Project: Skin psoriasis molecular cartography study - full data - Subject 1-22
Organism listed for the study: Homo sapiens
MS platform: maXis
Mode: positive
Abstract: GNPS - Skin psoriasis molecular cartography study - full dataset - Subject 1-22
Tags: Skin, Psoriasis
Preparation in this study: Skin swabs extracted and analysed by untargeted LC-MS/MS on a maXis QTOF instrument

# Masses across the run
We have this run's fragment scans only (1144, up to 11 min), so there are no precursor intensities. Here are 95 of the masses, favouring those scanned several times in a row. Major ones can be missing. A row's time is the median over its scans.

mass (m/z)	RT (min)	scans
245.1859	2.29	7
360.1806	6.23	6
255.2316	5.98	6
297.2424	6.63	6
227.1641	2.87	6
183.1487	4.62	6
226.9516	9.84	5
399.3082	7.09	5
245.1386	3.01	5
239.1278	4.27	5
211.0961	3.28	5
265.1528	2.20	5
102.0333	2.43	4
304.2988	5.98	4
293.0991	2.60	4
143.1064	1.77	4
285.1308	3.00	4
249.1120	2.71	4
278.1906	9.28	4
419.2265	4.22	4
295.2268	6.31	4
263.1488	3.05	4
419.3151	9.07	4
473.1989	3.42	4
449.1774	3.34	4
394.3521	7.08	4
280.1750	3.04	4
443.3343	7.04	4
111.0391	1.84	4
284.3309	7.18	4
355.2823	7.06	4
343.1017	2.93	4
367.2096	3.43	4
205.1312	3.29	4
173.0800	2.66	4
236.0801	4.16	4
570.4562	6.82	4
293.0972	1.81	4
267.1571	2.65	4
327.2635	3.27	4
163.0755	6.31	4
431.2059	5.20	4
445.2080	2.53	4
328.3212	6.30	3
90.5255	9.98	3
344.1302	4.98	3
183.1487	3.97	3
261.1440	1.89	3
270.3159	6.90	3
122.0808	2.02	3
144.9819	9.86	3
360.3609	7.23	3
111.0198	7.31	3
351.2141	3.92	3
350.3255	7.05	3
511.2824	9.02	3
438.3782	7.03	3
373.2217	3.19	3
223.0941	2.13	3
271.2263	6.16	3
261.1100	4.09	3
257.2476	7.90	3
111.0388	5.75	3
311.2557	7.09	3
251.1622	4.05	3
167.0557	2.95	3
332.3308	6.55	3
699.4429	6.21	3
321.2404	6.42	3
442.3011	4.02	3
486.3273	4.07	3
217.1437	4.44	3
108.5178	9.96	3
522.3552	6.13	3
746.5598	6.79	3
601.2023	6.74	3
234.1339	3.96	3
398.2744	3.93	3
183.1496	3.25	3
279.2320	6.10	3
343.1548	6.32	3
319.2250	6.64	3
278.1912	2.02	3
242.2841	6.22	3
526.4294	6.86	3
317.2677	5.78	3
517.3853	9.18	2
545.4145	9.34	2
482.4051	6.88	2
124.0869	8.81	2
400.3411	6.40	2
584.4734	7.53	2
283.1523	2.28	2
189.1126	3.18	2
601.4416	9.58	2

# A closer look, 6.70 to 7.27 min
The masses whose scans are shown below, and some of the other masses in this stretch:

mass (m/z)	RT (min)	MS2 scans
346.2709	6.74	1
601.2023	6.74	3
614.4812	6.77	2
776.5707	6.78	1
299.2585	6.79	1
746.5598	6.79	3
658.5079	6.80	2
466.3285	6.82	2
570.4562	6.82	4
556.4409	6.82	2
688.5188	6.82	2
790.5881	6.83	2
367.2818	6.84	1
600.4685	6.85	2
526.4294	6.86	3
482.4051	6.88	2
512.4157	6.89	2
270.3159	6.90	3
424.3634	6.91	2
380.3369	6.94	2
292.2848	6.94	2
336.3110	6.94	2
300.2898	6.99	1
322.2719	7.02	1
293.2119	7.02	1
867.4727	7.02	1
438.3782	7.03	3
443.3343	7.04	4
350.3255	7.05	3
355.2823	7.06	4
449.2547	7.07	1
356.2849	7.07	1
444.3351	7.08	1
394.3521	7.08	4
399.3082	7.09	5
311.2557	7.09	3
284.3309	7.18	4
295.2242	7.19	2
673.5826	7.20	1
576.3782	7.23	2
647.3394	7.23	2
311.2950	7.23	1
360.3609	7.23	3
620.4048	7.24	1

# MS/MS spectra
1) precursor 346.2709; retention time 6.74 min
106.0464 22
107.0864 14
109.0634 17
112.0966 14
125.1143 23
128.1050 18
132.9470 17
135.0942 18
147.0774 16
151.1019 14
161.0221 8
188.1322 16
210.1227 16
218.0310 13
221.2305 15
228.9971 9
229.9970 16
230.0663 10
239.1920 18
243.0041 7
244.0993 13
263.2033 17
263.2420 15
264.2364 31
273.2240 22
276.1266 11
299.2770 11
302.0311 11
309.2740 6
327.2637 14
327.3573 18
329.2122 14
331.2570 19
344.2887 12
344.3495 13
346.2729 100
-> Ion formula C20H37NNaO2+; adduct and structure open. Another ion of the same compound would help confirm this. Much of the strong signal is not assigned to this ion.

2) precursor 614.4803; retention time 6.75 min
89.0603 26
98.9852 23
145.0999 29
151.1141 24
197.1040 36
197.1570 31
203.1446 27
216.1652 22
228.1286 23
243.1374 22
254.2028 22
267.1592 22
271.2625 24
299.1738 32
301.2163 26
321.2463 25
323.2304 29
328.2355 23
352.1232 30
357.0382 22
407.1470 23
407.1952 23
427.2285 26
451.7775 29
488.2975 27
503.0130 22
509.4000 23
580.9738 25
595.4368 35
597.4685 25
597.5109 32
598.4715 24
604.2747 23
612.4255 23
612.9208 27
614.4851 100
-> Best ion formula, uncertain: C31H68NO10+. This scan alone may not settle the call. Much of the strong signal is not assigned to this ion.

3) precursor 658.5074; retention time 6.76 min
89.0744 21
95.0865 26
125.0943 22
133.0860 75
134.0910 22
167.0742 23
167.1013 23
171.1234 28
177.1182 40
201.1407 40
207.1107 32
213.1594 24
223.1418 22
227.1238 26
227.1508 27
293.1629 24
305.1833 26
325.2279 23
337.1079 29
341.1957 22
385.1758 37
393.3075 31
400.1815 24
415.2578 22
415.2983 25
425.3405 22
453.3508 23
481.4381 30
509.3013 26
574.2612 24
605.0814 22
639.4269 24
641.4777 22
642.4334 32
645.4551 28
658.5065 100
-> Best ion formula, uncertain: C33H72NO11+. This scan alone may not settle the call.

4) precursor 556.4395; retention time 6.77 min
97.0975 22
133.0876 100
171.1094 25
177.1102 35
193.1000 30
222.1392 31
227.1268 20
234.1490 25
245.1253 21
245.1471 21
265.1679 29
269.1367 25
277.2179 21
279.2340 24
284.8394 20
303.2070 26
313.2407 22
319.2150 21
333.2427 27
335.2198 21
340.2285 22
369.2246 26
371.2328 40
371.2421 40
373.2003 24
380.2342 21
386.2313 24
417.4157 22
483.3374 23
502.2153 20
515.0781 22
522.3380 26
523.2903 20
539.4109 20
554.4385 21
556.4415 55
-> Best ion formula, uncertain: C28H62NO9+. Much of the strong signal is not assigned to this ion.

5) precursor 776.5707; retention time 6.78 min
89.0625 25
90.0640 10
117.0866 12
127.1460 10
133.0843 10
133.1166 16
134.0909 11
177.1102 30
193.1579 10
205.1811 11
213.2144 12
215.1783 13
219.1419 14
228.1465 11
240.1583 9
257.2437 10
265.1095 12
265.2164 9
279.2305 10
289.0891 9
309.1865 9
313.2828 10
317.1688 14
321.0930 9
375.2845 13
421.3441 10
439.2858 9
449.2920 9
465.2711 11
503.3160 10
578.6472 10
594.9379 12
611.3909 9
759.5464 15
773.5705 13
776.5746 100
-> Best ion formula, uncertain: C38H82NO14+. This spectrum alone may not be enough to confirm it. Much of the strong signal is not assigned to this ion.

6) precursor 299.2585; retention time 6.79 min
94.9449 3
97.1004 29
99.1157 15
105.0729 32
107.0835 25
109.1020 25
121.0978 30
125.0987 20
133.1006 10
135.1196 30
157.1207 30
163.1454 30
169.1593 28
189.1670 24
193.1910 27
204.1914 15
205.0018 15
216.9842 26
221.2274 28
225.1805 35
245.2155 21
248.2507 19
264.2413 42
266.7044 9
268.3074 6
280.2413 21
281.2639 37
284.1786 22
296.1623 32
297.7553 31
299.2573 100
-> Best ion formula, uncertain: C18H35O3+. Much of the strong signal is not assigned to this ion.

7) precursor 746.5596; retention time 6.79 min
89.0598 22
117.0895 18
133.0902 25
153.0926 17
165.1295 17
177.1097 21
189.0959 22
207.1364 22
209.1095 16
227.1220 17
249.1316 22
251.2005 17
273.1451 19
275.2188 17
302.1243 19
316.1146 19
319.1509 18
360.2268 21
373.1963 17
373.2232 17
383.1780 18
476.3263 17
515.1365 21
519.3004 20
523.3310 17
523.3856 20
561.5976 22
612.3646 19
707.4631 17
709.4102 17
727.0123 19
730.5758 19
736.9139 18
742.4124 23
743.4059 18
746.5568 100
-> Best ion formula, uncertain: C37H80NO13+. This scan alone may not settle the call.

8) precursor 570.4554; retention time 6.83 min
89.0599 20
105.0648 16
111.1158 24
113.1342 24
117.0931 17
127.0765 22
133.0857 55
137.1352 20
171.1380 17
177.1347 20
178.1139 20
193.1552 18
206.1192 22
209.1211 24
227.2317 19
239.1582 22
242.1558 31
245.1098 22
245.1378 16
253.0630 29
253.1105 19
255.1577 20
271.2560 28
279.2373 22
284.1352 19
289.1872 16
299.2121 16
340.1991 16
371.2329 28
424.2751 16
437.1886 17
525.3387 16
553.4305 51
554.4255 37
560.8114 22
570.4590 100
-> Mass differences fit NH3 to 553.4305. Fragments with one fitting formula: 111.1158 C8H15+, 105.0648 C3H9N2O2+, 89.0599 C4H9O2+. Possible markers: 89.0599 (polyethylene glycol unit).

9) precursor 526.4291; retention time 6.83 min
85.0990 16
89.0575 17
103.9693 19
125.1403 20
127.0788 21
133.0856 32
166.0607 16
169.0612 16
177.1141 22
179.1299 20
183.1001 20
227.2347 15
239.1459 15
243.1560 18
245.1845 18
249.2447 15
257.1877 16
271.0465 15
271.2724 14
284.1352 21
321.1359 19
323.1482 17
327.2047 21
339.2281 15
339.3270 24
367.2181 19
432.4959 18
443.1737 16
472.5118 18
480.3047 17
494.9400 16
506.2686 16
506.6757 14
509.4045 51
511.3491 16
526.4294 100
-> Best ion formula, uncertain: C27H60NO8+. This scan alone may not settle the call. Much of the strong signal is not assigned to this ion.

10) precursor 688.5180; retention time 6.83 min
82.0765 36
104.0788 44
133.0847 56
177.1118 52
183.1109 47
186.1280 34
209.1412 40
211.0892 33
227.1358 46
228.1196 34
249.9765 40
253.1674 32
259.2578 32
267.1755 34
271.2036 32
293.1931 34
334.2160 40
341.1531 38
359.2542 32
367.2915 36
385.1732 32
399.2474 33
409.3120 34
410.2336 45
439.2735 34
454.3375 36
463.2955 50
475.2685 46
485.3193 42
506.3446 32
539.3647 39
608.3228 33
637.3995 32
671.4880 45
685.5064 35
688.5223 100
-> Best ion formula, uncertain: C34H74NO12+. This scan alone may not settle the call.

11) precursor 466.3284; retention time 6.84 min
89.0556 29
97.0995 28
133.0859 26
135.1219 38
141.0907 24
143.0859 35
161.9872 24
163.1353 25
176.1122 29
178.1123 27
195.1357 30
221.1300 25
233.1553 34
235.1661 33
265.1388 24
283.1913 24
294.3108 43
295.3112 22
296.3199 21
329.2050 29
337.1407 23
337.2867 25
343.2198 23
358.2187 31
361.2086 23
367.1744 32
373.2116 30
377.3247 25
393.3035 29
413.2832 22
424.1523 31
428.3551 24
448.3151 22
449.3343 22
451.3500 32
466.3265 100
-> Best ion formula, uncertain: C23H49NO6P+. This scan alone may not settle the call.

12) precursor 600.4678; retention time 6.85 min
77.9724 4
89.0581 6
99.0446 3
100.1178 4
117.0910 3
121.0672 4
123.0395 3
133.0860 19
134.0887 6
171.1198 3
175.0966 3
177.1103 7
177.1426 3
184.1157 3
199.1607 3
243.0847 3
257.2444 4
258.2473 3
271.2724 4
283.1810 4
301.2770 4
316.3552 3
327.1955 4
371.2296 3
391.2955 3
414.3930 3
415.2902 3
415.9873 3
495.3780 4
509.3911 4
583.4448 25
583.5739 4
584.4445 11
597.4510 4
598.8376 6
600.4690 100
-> Tentatively Polidocanol, CCCCCCCCCCCCOCCOCCOCCOCCOCCOCCOCCOCCOCCO or a related isomer (C30H62O10, [M+NH4]+).

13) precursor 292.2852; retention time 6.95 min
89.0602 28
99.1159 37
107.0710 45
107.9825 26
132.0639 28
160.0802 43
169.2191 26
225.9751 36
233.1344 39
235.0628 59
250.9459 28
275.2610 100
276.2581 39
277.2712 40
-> Ion formula C16H38NO3+; adduct and structure open. This scan alone may not settle the call.

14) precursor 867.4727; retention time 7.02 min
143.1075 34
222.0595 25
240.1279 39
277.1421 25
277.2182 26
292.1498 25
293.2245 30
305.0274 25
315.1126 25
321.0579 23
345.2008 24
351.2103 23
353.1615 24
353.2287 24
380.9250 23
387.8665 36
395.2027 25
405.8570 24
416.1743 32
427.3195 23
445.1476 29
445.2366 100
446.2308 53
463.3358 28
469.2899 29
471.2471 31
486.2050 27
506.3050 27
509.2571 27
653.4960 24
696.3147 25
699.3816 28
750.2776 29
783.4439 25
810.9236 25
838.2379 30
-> Best ion formula, uncertain: C40H78NaO14P2+. Another ion of the same compound would help confirm this. (p = 0.68).
Assigned peaks:
143.1075 = C8H15O2+

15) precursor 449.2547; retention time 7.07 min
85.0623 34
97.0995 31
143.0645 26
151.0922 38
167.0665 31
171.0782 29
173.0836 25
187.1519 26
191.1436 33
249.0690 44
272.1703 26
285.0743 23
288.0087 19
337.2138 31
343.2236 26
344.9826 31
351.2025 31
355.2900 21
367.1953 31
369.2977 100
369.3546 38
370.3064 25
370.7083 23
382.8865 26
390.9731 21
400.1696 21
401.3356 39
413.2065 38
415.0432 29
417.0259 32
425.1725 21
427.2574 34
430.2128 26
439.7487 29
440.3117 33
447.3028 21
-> Best ion formula, uncertain: C20H42NaO7S+. This scan alone may not settle the call. Much of the strong signal is not assigned to this ion.

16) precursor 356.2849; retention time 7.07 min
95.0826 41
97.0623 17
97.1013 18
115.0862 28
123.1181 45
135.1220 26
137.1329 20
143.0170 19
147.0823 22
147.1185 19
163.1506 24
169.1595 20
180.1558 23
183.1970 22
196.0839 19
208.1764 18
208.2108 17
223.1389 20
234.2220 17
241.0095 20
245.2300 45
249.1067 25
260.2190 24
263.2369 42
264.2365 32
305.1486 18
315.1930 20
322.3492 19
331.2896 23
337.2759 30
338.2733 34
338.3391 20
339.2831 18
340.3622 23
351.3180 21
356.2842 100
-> Best ion formula, uncertain: C21H39O4+. The selected precursor is its M+1 isotope peak.

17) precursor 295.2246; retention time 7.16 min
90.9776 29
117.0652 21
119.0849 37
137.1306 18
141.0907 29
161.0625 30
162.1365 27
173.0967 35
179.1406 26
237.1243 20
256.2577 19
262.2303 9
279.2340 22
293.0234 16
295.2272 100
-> Fragments with one fitting formula: 119.0849 C9H11+.

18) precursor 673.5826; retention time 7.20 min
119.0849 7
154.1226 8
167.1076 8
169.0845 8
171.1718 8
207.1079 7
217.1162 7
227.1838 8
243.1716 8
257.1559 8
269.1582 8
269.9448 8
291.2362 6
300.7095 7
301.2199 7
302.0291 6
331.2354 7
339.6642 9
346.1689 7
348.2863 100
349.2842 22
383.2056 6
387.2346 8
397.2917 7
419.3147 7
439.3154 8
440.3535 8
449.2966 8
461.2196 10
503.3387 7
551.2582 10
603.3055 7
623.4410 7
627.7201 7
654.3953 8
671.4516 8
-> Best ion formula, uncertain: C40H78N2NaO4+. Another ion of the same compound would help confirm this. (p = 0.69).
Assigned peaks:
119.0849 = C9H11+
154.1226 = C9H16NO+
167.1076 = C10H15O2+
217.1162 = C7H18N2NaO4+
348.2863 = C20H39NNaO2+
419.3147 = C24H44NaO4+

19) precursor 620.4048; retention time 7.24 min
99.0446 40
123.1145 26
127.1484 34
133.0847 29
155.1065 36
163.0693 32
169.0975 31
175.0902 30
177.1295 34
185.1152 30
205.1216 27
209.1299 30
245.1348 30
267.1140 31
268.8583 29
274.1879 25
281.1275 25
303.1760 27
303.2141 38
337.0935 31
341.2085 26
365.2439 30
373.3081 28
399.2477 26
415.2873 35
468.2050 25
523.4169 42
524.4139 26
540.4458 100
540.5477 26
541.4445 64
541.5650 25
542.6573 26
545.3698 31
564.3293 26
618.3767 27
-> Mass differences fit C2H5NO2 to 545.3698, SO3 to 540.4458. Fragments with one fitting formula: 127.1484 C9H19+, 99.0446 C5H7O2+.

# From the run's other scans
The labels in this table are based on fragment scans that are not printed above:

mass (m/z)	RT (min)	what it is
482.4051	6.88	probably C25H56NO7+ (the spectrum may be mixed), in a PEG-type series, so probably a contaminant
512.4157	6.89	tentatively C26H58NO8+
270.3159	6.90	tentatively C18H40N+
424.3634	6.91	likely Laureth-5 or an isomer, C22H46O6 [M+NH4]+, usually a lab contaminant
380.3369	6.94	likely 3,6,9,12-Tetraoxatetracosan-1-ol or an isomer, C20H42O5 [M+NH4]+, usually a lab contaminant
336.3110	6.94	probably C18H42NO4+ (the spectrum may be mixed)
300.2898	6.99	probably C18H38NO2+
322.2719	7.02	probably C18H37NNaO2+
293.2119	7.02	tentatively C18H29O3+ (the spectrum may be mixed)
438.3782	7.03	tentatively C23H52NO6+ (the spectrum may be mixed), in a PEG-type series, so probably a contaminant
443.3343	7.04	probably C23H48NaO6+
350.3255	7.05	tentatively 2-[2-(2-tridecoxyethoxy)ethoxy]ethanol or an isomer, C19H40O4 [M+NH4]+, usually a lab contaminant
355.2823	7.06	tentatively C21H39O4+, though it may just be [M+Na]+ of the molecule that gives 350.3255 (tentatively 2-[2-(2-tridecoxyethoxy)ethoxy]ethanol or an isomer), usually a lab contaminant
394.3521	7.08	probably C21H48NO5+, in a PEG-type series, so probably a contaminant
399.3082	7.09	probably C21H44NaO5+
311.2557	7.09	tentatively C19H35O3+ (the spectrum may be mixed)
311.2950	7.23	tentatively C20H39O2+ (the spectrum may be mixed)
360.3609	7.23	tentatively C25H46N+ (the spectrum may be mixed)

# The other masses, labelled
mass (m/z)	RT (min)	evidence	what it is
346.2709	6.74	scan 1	probably C20H37NNaO2+ (the spectrum may be mixed)
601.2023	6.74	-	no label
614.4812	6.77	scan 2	tentatively C31H68NO10+ (the spectrum may be mixed), in a PEG-type series, so probably a contaminant
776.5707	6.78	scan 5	tentatively C38H82NO14+ (the spectrum may be mixed)
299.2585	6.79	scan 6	tentatively C18H35O3+ (the spectrum may be mixed)
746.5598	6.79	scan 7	tentatively C37H80NO13+
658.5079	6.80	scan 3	tentatively C33H72NO11+, in a PEG-type series, so probably a contaminant
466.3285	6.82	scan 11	tentatively C23H49NO6P+
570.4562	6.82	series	probably a PEG-type polymer or detergent, in a series 44.026 Da apart in neutral mass
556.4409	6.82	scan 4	tentatively C28H62NO9+ (the spectrum may be mixed)
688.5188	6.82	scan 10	tentatively C34H74NO12+
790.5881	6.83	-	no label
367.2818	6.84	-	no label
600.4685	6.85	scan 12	tentatively Polidocanol or an isomer, C30H62O10 [M+NH4]+, usually a lab contaminant
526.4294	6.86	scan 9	tentatively C27H60NO8+ (the spectrum may be mixed), in a PEG-type series, so probably a contaminant
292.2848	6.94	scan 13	probably C16H38NO3+
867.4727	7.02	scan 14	tentatively C40H78NaO14P2+
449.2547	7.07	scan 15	tentatively C20H42NaO7S+ (the spectrum may be mixed)
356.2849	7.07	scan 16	perhaps an isotope peak of C21H39O4+
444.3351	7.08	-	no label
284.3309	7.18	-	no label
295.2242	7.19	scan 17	no label
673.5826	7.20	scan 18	tentatively C40H78N2NaO4+
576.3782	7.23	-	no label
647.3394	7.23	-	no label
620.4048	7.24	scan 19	no label